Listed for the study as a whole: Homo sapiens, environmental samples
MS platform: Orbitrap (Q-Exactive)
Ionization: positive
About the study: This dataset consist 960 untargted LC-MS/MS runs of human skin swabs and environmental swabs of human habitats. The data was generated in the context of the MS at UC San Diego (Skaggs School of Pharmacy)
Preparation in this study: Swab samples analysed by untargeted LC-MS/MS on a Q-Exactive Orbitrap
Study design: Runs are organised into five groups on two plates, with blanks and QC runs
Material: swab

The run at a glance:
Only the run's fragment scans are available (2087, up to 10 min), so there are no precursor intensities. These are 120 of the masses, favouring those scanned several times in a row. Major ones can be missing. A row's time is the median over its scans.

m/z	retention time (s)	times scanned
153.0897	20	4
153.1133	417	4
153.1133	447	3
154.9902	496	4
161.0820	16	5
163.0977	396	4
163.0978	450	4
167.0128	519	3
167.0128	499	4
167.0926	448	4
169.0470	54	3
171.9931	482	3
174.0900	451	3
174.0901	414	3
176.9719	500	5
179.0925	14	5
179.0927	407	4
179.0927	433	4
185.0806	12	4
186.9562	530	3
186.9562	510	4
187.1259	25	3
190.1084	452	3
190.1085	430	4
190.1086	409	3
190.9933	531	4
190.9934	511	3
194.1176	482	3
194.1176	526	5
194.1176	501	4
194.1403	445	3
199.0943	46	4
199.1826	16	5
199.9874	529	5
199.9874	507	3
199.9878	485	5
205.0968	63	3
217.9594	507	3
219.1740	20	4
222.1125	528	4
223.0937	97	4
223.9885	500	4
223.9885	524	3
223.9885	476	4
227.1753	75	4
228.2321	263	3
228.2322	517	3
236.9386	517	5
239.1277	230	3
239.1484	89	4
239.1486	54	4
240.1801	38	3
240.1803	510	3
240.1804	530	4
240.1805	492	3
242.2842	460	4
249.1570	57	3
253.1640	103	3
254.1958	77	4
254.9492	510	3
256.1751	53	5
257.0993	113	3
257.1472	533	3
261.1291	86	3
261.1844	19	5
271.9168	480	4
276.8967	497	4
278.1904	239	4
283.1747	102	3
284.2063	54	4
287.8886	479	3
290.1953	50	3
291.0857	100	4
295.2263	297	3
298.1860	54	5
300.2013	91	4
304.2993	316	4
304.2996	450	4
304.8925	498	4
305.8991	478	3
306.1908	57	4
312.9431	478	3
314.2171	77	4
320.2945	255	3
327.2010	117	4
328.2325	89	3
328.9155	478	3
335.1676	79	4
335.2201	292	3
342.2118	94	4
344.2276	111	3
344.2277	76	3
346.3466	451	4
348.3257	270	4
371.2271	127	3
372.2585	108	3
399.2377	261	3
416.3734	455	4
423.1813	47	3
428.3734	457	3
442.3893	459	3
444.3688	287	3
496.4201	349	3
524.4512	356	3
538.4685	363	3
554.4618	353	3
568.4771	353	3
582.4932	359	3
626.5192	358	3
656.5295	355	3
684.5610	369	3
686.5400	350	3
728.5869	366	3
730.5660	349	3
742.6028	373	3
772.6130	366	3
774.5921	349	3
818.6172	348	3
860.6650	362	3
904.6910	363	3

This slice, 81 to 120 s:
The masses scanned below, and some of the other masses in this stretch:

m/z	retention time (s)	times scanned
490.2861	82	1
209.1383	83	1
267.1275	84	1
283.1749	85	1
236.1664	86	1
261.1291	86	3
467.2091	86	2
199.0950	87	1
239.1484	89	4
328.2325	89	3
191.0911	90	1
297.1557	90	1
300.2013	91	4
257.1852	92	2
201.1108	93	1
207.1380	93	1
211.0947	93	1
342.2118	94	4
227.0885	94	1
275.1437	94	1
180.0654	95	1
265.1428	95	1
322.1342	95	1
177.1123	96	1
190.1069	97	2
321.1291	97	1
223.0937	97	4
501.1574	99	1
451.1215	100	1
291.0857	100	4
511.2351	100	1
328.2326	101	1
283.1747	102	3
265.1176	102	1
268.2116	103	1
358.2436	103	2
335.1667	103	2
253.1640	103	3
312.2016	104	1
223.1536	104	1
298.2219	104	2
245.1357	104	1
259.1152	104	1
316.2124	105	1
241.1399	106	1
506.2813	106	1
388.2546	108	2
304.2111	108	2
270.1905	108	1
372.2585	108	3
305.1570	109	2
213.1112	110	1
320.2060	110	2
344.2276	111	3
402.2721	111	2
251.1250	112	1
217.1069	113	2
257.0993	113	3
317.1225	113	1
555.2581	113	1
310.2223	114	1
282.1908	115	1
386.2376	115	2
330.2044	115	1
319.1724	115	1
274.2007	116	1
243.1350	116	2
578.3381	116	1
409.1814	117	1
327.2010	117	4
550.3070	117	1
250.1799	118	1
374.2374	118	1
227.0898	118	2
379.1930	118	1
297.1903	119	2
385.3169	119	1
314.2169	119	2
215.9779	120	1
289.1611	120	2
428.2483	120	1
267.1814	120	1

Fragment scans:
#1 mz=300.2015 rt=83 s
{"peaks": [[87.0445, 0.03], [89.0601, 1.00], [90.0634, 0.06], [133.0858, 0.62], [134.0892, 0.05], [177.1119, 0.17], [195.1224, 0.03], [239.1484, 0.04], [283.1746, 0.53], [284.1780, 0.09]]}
[M+NH4]+ of C12H26O7: Hexaethylene glycol, OCCOCCOCCOCCOCCOCCO. Class: Organooxygen compounds.
Peak formulas, by exact mass:
  283.1746 C12H27O7+ (NH3 lost)
  89.0601 C4H9O2+ (*CCOCCO)
Structure candidates for C12H26O7 [M+NH4]+, most likely first:
  Hexaethylene glycol, OCCOCCOCCOCCOCCOCCO (94%)
  something else (6%)

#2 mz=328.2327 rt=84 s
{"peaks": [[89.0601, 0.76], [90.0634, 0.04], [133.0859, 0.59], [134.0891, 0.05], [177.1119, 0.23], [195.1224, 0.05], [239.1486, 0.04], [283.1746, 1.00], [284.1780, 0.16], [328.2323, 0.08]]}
Tentatively CCOCCOCCOCCOCCOCCOCCO (C14H30O7, [M+NH4]+).
Peak formulas, by exact mass:
  328.2323 precursor
  283.1746 C12H27O7+ (C2H7N lost)
  239.1486 C10H23O6+ (C4H11NO lost)
  195.1224 C8H19O5+
  89.0601 C4H9O2+
Structure candidates for C14H30O7 [M+NH4]+, most likely first:
  CCOCCOCCOCCOCCOCCOCCO (62%)
  something else (38%)

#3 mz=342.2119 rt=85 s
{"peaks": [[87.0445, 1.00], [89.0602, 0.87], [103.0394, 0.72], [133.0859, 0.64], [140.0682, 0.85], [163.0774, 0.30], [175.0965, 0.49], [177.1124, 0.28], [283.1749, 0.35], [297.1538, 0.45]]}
Ion C14H32NO8+, likely [M+NH4]+ of C14H28O8; structure open.
Peak formulas, by exact mass:
  297.1538 C12H25O8+ (C2H7N lost)
  283.1749 C12H27O7+ (C2H5NO lost)
  175.0965 C8H15O4+
  103.0394 C4H7O3+
  89.0602 C4H9O2+
  87.0445 C4H7O2+

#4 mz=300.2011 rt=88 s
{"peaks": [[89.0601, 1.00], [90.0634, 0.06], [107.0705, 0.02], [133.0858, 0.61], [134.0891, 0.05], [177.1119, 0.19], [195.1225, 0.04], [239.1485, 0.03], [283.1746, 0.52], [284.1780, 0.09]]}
[M+NH4]+ of C12H26O7: Hexaethylene glycol, OCCOCCOCCOCCOCCOCCO. Class: Organooxygen compounds.
Peak formulas, by exact mass:
  283.1746 C12H27O7+ (NH3 lost)
  195.1225 C8H19O5+ (*OCCOCCOCCOCCO)
  89.0601 C4H9O2+ (*CCOCCO)
Structure candidates for C12H26O7 [M+NH4]+, most likely first:
  Hexaethylene glycol, OCCOCCOCCOCCOCCOCCO (94%)
  something else (6%)

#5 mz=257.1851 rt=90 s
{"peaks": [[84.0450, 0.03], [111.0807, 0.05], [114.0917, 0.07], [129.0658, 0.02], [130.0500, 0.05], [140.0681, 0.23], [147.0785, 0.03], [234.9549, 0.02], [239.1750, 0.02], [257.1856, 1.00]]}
Losses from the precursor: H2O to 239.1750. Fragments with one fitting formula: 130.0500 C5H8NO3+, 129.0658 C5H9N2O2+, 114.0917 C6H12NO+, 111.0807 C7H11O+, 84.0450 C4H6NO+. No confident formula. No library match.

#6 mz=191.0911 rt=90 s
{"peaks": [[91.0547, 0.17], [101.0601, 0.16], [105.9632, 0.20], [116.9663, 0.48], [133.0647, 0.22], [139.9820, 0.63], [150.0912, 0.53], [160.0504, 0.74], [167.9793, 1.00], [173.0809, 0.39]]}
Ion C8H15O5+, likely [M+H]+ of C8H14O5; structure open. Some main peaks are unassigned, so the spectrum may be mixed.

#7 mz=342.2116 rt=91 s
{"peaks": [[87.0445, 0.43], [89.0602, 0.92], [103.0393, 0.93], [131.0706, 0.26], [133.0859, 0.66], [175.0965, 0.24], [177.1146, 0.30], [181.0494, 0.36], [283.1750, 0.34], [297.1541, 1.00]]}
Composition C14H32NO8+; not identified further.
Peak formulas, by exact mass:
  297.1541 C12H25O8+ (C2H7N lost)
  283.1750 C12H27O7+ (C2H5NO lost)
  181.0494 C9H9O4+
  175.0965 C8H15O4+
  131.0706 C6H11O3+
  103.0393 C4H7O3+
  89.0602 C4H9O2+
  87.0445 C4H7O2+

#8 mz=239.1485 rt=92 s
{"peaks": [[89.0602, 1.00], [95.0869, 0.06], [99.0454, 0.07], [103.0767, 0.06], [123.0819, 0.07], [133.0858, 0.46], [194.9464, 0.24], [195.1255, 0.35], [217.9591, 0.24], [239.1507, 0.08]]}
[M+H]+ of C10H22O6; a weak lead is pentaethylene glycol, OCCOCCOCCOCCOCCO or something close to it. This scan alone may not settle the call.
Peak formulas, by exact mass:
  239.1507 precursor
  89.0602 C4H9O2+
Structure candidates for C10H22O6 [M+H]+, most likely first:
  pentaethylene glycol, OCCOCCOCCOCCOCCO (38%)
  something else (62%)

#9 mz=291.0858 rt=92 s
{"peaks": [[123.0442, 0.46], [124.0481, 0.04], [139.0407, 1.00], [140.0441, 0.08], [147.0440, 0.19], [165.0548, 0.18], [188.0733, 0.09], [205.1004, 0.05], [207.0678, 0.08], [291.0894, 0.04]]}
Putatively epicatechin (C15H14O6, [M+H]+): Oc1cc(O)c2c(c1)OC(c1ccc(O)c(O)c1)C(O)C2 Could also be 3`,4,4`,5,7-Pentahydroxyflavan (Oc1cc(O)c2c(c1)OC(c1ccc(O)c(O)c1)CC2O). Class: Phenylpropanoids and polyketides / Flavonoids.
Peak formulas, by exact mass:
  291.0894 precursor
  165.0548 C9H9O3+
  147.0440 C9H7O2+
  123.0442 C7H7O2+

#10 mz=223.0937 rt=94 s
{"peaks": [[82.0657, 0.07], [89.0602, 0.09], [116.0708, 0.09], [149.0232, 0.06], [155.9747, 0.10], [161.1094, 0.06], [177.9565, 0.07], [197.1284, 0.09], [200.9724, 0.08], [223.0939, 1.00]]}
Tentative composition C10H16NaO4+. This scan alone may not settle the call.

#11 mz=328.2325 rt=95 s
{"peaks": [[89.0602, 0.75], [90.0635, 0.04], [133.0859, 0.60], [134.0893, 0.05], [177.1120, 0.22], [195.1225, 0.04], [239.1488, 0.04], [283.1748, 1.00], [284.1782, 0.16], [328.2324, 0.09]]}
Tentatively CCOCCOCCOCCOCCOCCOCCO (C14H30O7, [M+NH4]+). Class: Organooxygen compounds.
Peak formulas, by exact mass:
  328.2324 precursor
  283.1748 C12H27O7+ (C2H7N lost)
  195.1225 C8H19O5+
  89.0602 C4H9O2+
Structure candidates for C14H30O7 [M+NH4]+, most likely first:
  CCOCCOCCOCCOCCOCCOCCO (62%)
  something else (38%)

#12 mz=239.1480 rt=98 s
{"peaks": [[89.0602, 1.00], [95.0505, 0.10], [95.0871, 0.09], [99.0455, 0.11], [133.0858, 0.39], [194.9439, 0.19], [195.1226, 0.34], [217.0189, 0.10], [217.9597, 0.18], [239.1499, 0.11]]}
Likely pentaethylene glycol, OCCOCCOCCOCCOCCO (C10H22O6, [M+H]+). Class: Organooxygen compounds.
Peak formulas, by exact mass:
  239.1499 precursor
  195.1226 C8H19O5+ (C2H4O lost)
  89.0602 C4H9O2+ (*CCOCCO)
Structure candidates for C10H22O6 [M+H]+, most likely first:
  pentaethylene glycol, OCCOCCOCCOCCOCCO (71%)
  something else (29%)

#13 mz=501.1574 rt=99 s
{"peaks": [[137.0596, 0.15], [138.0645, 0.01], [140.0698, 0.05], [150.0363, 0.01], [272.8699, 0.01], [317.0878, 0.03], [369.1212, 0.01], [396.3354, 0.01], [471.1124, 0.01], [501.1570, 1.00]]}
[M+Na]+ of C20H30O13; a weak lead is Kelampayoside A, COc1cc(OC2OC(COC3OCC(O)(CO)C3O)C(O)C(O)C2O)cc(OC)c1OC or something close to it. This scan alone may not settle the call.
Peak formulas, by exact mass:
  501.1570 precursor
  471.1124 C18H24NaO13+ (C2H6 lost)
  317.0878 C13H17O9+
  137.0596 C8H9O2+
Structure candidates for C20H30O13 [M+Na]+, most likely first:
  Kelampayoside A, COc1cc(OC2OC(COC3OCC(O)(CO)C3O)C(O)C(O)C2O)cc(OC)c1OC (9%)
  COc1cc(OC2OC(COC3OCC(O)C(O)C3O)C(O)C(O)C2O)cc(OC)c1OC (5%)
  something else (86%)

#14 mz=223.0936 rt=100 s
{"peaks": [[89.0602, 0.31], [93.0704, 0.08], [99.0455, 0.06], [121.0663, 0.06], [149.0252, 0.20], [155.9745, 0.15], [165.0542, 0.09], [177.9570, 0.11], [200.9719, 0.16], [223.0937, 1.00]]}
Tentative composition C10H16NaO4+.

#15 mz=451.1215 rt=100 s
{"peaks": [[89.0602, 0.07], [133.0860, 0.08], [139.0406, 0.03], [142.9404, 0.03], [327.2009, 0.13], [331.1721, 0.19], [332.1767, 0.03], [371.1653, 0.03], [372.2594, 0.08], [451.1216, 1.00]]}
Losses from the precursor: SO3 to 371.1653. Fragments with one fitting formula: 89.0602 C4H9O2+. No confident formula. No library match.

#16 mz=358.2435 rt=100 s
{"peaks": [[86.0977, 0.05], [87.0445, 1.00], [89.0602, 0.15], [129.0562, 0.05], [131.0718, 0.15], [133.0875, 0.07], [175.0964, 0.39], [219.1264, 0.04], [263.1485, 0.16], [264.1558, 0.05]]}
Ion C15H36NO8+, likely [M+NH4]+ of C15H32O8; structure open. This scan alone may not settle the call.
Peak formulas, by exact mass:
  263.1485 C12H23O6+
  175.0964 C8H15O4+
  89.0602 C4H9O2+
  87.0445 C4H7O2+

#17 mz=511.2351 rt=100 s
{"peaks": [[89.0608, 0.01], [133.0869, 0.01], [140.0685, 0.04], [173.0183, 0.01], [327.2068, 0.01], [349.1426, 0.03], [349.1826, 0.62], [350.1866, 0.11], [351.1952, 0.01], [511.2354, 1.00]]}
Ion C20H40NaO13+, likely [M+Na]+ of C20H40O13; structure open. This ion alone may not settle the call.
Peak formulas, by exact mass:
  511.2354 precursor
  349.1826 C14H30NaO8+

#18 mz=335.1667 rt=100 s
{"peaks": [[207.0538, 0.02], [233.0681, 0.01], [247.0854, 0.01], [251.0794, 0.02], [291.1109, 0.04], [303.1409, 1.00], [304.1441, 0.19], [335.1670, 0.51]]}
Tentative composition C13H28NaO8+. This ion alone may not settle the call.
Peak formulas, by exact mass:
  335.1670 precursor
  303.1409 C12H24NaO7+ (CH4O lost)

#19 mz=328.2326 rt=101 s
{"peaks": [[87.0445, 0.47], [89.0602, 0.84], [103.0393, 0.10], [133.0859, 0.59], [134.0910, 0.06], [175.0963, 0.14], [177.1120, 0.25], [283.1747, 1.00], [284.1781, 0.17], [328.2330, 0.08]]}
Ion C14H34NO7+, likely [M+NH4]+ of C14H30O7; structure open. Class: Organooxygen compounds.
Peak formulas, by exact mass:
  328.2330 precursor
  283.1747 C12H27O7+ (C2H7N lost)
  175.0963 C8H15O4+
  103.0393 C4H7O3+
  89.0602 C4H9O2+
  87.0445 C4H7O2+

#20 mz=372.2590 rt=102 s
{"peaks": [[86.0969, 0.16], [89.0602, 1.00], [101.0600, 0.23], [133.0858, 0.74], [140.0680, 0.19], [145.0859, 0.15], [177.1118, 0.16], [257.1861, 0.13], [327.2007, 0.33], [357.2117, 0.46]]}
Ion C16H38NO8+, likely [M+NH4]+ of C16H34O8; structure open. Class: Organooxygen compounds.
Peak formulas, by exact mass:
  327.2007 C14H31O8+ (C2H7N lost)
  145.0859 C7H13O3+
  101.0600 C5H9O2+
  89.0602 C4H9O2+

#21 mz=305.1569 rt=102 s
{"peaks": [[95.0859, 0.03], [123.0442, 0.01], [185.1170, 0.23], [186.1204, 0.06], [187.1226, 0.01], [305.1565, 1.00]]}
Tentatively Hexaethylene glycol, OCCOCCOCCOCCOCCOCCO (C12H26O7, [M+Na]+). Class: Organooxygen compounds. This ion alone may not settle the call.
Peak formulas, by exact mass:
  305.1565 precursor
  185.1170 C10H17O3+
  123.0442 C7H7O2+
  95.0859 C7H11+

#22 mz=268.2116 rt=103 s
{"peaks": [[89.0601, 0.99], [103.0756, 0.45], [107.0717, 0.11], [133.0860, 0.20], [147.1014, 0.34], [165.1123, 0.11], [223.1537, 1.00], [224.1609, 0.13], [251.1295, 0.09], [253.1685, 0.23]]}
Ion C12H30NO5+, likely [M+NH4]+ of C12H26O5; structure open. Class: Organooxygen compounds.
Peak formulas, by exact mass:
  223.1537 C10H23O5+ (C2H7N lost)
  165.1123 C7H17O4+
  147.1014 C7H15O3+
  103.0756 C5H11O2+
  89.0601 C4H9O2+

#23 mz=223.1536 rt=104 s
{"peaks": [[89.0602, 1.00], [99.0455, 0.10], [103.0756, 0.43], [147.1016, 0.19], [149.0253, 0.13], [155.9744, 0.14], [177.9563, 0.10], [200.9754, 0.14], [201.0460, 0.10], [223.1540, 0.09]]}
Ion C10H23O5+, likely [M+H]+ of C10H22O5; structure open. This scan alone may not settle the call.
Peak formulas, by exact mass:
  223.1540 precursor
  147.1016 C7H15O3+ (C3H8O2 lost)
  103.0756 C5H11O2+
  89.0602 C4H9O2+
Structure candidates for C10H22O5 [M+H]+, most likely first:
  CC(O)COC(C)COCCOCCO (in silico) (8%)
  Tetraglyme, COCCOCCOCCOCCOC (3%)
  something else (89%)

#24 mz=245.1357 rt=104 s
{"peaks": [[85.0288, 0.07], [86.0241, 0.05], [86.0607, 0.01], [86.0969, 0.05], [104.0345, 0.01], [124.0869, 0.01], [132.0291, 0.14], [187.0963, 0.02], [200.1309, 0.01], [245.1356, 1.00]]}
Elutes with scan 23, and together they fit one molecule, C10H22O5, as [M+H]+ there and [M+Na]+ here. From this scan alone: Fragments with one fitting formula: 124.0869 C6H10N3+. No confident formula. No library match.

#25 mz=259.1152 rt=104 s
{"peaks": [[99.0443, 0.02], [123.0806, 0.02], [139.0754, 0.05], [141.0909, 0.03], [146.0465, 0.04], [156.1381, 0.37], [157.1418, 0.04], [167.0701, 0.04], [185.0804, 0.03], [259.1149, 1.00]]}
Tentative composition C10H20NaO6+. Possibly formed in the source.

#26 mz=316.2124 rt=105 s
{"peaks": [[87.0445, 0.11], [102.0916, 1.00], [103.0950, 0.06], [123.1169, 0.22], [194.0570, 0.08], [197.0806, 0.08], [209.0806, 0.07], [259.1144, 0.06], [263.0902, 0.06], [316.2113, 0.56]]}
Ion C16H30NO5+, likely [M+H]+ of C16H29NO5; structure open.
Peak formulas, by exact mass:
  316.2113 precursor
  123.1169 C9H15+
  102.0916 C5H12NO+
  87.0445 C4H7O2+
Structure candidates for C16H29NO5 [M+H]+, most likely first:
  CC1(C)CC(OC(=O)CCCC(=O)O)CC(C)(C)N1CCO (in silico) (13%)
  COC(=O)CCC(=O)OCCN1C(C)(C)CC(O)CC1(C)C (3%)
  something else (84%)

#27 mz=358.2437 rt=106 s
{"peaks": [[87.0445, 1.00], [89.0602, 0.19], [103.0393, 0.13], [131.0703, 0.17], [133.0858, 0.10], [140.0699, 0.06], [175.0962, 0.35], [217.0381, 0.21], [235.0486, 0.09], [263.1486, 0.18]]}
Fragments with one fitting formula: 131.0703 C6H11O3+, 103.0393 C4H7O3+, 89.0602 C4H9O2+, 87.0445 C4H7O2+. No confident formula. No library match.

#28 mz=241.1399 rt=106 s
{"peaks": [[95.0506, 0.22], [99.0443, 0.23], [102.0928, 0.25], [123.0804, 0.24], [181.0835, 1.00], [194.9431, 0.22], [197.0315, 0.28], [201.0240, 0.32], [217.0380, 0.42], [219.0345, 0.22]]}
No confident formula. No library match.

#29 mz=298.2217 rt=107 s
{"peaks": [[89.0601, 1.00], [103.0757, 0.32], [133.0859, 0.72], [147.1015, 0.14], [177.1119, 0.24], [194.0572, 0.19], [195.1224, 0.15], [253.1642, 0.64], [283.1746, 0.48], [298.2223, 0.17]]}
Ion C13H32NO6+, likely [M+NH4]+ of C13H28O6; structure open.
Peak formulas, by exact mass:
  298.2223 precursor
  253.1642 C11H25O6+ (C2H7N lost)
  195.1224 C8H19O5+
  147.1015 C7H15O3+
  103.0757 C5H11O2+
  89.0601 C4H9O2+

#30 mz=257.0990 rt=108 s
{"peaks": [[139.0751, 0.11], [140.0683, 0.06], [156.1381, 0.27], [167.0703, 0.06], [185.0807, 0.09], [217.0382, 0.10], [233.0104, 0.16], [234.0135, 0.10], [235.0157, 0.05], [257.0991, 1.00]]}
Tentative composition C10H18NaO6+. This ion alone may not settle the call.

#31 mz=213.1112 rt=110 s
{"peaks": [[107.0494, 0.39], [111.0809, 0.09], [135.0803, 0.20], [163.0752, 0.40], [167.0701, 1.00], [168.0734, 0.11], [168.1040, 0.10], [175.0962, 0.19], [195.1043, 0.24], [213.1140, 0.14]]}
Tentatively 4-(3-hydroxypropyl)-2,6-dimethoxyphenol, COc1cc(CCCO)cc(OC)c1O (C11H16O4, [M+H]+). Class: Phenols.
Peak formulas, by exact mass:
  213.1140 precursor
  175.0962 C8H15O4+ (C3H2 lost)
  167.0701 C9H11O3+ (C2H6O lost)
  163.0752 C10H11O2+
  135.0803 C9H11O+ (C2H6O3 lost)
  111.0809 C7H11O+
  107.0494 C7H7O+
Structure candidates for C11H16O4 [M+H]+, most likely first:
  4-(3-hydroxypropyl)-2,6-dimethoxyphenol, COc1cc(CCCO)cc(OC)c1O (64%)
  something else (36%)

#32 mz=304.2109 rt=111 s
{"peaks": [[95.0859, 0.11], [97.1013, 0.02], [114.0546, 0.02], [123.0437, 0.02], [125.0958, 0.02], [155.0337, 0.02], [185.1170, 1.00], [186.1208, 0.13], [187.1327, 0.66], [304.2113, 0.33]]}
Tentative composition C15H30NO5+. This scan alone may not settle the call.
Peak formulas, by exact mass:
  304.2113 precursor
  187.1327 C10H19O3+
  185.1170 C10H17O3+
  95.0859 C7H11+

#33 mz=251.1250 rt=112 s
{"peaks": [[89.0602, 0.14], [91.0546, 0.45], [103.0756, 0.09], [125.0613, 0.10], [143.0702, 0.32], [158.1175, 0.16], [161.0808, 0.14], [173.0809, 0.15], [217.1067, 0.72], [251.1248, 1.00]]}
Ion C12H20NaO4+, likely [M+Na]+ of C12H20O4; structure open. This scan alone may not settle the call.
Peak formulas, by exact mass:
  251.1248 precursor
  173.0809 C8H13O4+ (C4H7Na lost)
  161.0808 C7H13O4+ (C5H7Na lost)
  143.0702 C7H11O3+
  103.0756 C5H11O2+
  91.0546 C7H7+
  89.0602 C4H9O2+

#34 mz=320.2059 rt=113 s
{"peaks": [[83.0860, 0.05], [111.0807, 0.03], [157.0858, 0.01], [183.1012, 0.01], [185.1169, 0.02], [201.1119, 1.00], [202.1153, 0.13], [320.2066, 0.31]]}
Tentative composition C15H30NO6+. This ion alone may not settle the call.
Peak formulas, by exact mass:
  320.2066 precursor
  201.1119 C10H17O4+
  83.0860 C6H11+

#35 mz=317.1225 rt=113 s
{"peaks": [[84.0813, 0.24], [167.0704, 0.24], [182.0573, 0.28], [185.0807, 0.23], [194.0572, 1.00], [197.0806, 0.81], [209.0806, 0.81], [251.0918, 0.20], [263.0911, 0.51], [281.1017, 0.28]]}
Losses from the precursor: 2 H2O to 281.1017, 3 H2O to 263.0911, C5H8O4 to 185.0807. Fragments with one fitting formula: 84.0813 C5H10N+. No confident formula. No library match.

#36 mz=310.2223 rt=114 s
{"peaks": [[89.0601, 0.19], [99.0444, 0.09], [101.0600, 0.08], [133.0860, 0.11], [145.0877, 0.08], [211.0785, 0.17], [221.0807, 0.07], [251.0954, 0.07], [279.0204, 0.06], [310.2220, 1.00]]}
Tentative composition C14H32NO6+. This ion alone may not settle the call.
Peak formulas, by exact mass:
  310.2220 precursor
  101.0600 C5H9O2+
  99.0444 C5H7O2+
  89.0601 C4H9O2+

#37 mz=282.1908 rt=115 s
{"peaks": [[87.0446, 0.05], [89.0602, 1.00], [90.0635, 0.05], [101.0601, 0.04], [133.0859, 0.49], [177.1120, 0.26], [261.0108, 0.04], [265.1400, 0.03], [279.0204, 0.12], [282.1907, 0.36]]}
Likely 18-Crown-6, C1COCCOCCOCCOCCOCCO1 (C12H24O6, [M+NH4]+). Class: Organooxygen compounds.
Peak formulas, by exact mass:
  282.1907 precursor
  89.0602 C4H9O2+
  87.0446 C4H7O2+
Structure candidates for C12H24O6 [M+NH4]+, most likely first:
  18-Crown-6, C1COCCOCCOCCOCCOCCO1 (78%)
  something else (22%)

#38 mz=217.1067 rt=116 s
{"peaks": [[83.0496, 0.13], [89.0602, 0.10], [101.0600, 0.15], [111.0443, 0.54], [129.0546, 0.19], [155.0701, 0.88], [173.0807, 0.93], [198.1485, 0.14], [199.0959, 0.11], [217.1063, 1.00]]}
[M+H]+ of C10H16O5; a weak lead is Lactone G (AA-DEG), O=C1CCCCC(=O)OCCOCCO1 or something close to it.
Peak formulas, by exact mass:
  217.1063 precursor
  199.0959 C10H15O4+ (H2O lost)
  173.0807 C8H13O4+ (C2H4O lost)
  155.0701 C8H11O3+ (C2H6O2 lost)
  129.0546 C6H9O3+ (C4H8O2 lost)
  111.0443 C6H7O2+
  101.0600 C5H9O2+
  89.0602 C4H9O2+
  83.0496 C5H7O+
Structure candidates for C10H16O5 [M+H]+, most likely first:
  Lactone G (AA-DEG), O=C1CCCCC(=O)OCCOCCO1 (31%)
  something else (69%)

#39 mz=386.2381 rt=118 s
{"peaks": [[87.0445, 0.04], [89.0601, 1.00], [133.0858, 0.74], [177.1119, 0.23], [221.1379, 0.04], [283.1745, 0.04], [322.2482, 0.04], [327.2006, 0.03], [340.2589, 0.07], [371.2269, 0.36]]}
Ion C16H36NO9+, likely [M+NH4]+ of C16H32O9; structure open. This scan alone may not settle the call.
Peak formulas, by exact mass:
  89.0601 C4H9O2+
  87.0445 C4H7O2+
Structure candidates for C16H32O9 [M+NH4]+, most likely first:
  CCOC(=O)COCCOCCOCCOCCOCCOCCO (10%)
  something else (90%)

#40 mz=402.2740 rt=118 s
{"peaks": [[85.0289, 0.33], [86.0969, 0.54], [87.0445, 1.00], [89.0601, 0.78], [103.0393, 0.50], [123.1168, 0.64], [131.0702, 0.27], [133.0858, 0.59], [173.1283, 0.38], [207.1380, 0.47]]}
Fragments with one fitting formula: 131.0702 C6H11O3+, 123.1168 C9H15+, 103.0393 C4H7O3+, 89.0601 C4H9O2+, 87.0445 C4H7O2+, 86.0969 C5H12N+, 85.0289 C4H5O2+. No confident formula. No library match.

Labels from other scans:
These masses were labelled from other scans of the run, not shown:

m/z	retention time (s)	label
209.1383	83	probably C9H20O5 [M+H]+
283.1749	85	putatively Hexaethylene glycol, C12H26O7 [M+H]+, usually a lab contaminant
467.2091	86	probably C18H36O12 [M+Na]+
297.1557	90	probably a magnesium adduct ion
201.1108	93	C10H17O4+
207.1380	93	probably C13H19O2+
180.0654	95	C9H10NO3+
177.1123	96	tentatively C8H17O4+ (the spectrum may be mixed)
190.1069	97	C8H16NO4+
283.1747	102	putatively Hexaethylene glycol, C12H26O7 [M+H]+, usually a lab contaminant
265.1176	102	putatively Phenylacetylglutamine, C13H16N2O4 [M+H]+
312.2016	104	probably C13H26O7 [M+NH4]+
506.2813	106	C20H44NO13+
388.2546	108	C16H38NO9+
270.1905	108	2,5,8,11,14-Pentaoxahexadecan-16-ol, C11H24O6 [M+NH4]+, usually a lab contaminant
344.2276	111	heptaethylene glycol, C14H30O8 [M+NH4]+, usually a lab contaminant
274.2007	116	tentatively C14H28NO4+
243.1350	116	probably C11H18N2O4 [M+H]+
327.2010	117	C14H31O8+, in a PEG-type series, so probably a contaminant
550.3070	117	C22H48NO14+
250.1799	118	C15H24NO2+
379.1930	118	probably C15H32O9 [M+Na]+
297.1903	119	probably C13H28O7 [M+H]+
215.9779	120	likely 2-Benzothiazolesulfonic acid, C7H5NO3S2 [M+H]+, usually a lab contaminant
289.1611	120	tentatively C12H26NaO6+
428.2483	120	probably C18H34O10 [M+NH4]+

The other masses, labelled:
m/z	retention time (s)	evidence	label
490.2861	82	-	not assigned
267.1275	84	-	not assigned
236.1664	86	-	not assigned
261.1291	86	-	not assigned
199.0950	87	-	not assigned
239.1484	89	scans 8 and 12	likely pentaethylene glycol, C10H22O6 [M+H]+, usually a lab contaminant
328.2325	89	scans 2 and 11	tentatively CCOCCOCCOCCOCCOCCOCCO, C14H30O7 [M+NH4]+, usually a lab contaminant
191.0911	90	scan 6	probably C8H14O5 [M+H]+ (the spectrum may be mixed)
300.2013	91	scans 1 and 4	Hexaethylene glycol, C12H26O7 [M+NH4]+, usually a lab contaminant
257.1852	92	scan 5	not assigned
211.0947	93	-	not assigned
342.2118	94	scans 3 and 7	probably C14H28O8 [M+NH4]+
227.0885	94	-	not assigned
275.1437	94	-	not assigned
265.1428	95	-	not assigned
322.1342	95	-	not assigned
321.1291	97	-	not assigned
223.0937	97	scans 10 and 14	tentatively C10H16NaO4+
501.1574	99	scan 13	tentatively Kelampayoside A or an isomer, C20H30O13 [M+Na]+
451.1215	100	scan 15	not assigned
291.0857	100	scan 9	putatively epicatechin or an isomer, C15H14O6 [M+H]+
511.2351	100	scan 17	probably C20H40O13 [M+Na]+
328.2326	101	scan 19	probably C14H30O7 [M+NH4]+, in a PEG-type series, so probably a contaminant
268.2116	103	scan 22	probably C12H26O5 [M+NH4]+
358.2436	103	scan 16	probably C15H32O8 [M+NH4]+, in a PEG-type series, so probably a contaminant
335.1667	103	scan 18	tentatively C13H28NaO8+
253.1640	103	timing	probably [M+H]+ of the molecule that gives 270.1905 (2,5,8,11,14-Pentaoxahexadecan-16-ol), usually a lab contaminant
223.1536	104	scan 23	probably C10H22O5 [M+H]+
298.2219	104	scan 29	probably C13H28O6 [M+NH4]+
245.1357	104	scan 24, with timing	probably [M+Na]+ of the molecule that gives 223.1536 (C10H22O5)
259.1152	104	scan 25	tentatively C10H20NaO6+
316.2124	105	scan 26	probably C16H29NO5 [M+H]+
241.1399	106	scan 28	not assigned
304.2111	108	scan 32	tentatively C15H30NO5+
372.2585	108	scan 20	probably C16H34O8 [M+NH4]+, in a PEG-type series, so probably a contaminant
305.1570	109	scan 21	tentatively Hexaethylene glycol, C12H26O7 [M+Na]+, usually a lab contaminant
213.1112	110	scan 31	tentatively 4-(3-hydroxypropyl)-2,6-dimethoxyphenol, C11H16O4 [M+H]+
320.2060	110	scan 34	tentatively C15H30NO6+
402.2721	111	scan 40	not assigned
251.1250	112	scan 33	probably C12H20O4 [M+Na]+
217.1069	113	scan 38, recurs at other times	tentatively Lactone G (AA-DEG) or an isomer, C10H16O5 [M+H]+, usually a lab contaminant (perhaps background, or a peak's tail)
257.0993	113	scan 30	tentatively C10H18NaO6+
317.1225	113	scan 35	not assigned
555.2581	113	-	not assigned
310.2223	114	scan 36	tentatively C14H32NO6+
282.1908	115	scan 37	likely 18-Crown-6, C12H24O6 [M+NH4]+, usually a lab contaminant
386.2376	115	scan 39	probably C16H32O9 [M+NH4]+
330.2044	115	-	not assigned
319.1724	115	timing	probably [M+Na]+ of the molecule that gives 297.1903 (C13H28O7)
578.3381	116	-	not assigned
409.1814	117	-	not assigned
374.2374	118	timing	probably [M+NH4]+ of the molecule that gives 379.1930 (C15H32O9)
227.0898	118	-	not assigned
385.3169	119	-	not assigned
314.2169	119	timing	probably [M+NH4]+ of the molecule that gives 297.1903 (C13H28O7)
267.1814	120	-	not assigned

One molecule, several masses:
- At 104 s, 2 masses probably come from one molecule, C10H22O5: 223.1536 [M+H]+ and 245.1357 [M+Na]+.
- At 108 s, 2 masses probably come from one molecule, 2,5,8,11,14-Pentaoxahexadecan-16-ol (C11H24O6), usually a lab contaminant: 270.1905 [M+NH4]+ and 253.1640 [M+H]+.
- At 118 s, 2 masses probably come from one molecule, C15H32O9: 379.1930 [M+Na]+ and 374.2374 [M+NH4]+.
- At 119 s, 3 masses probably come from one molecule, C13H28O7: 297.1903 [M+H]+, 319.1724 [M+Na]+ and 314.2169 [M+NH4]+.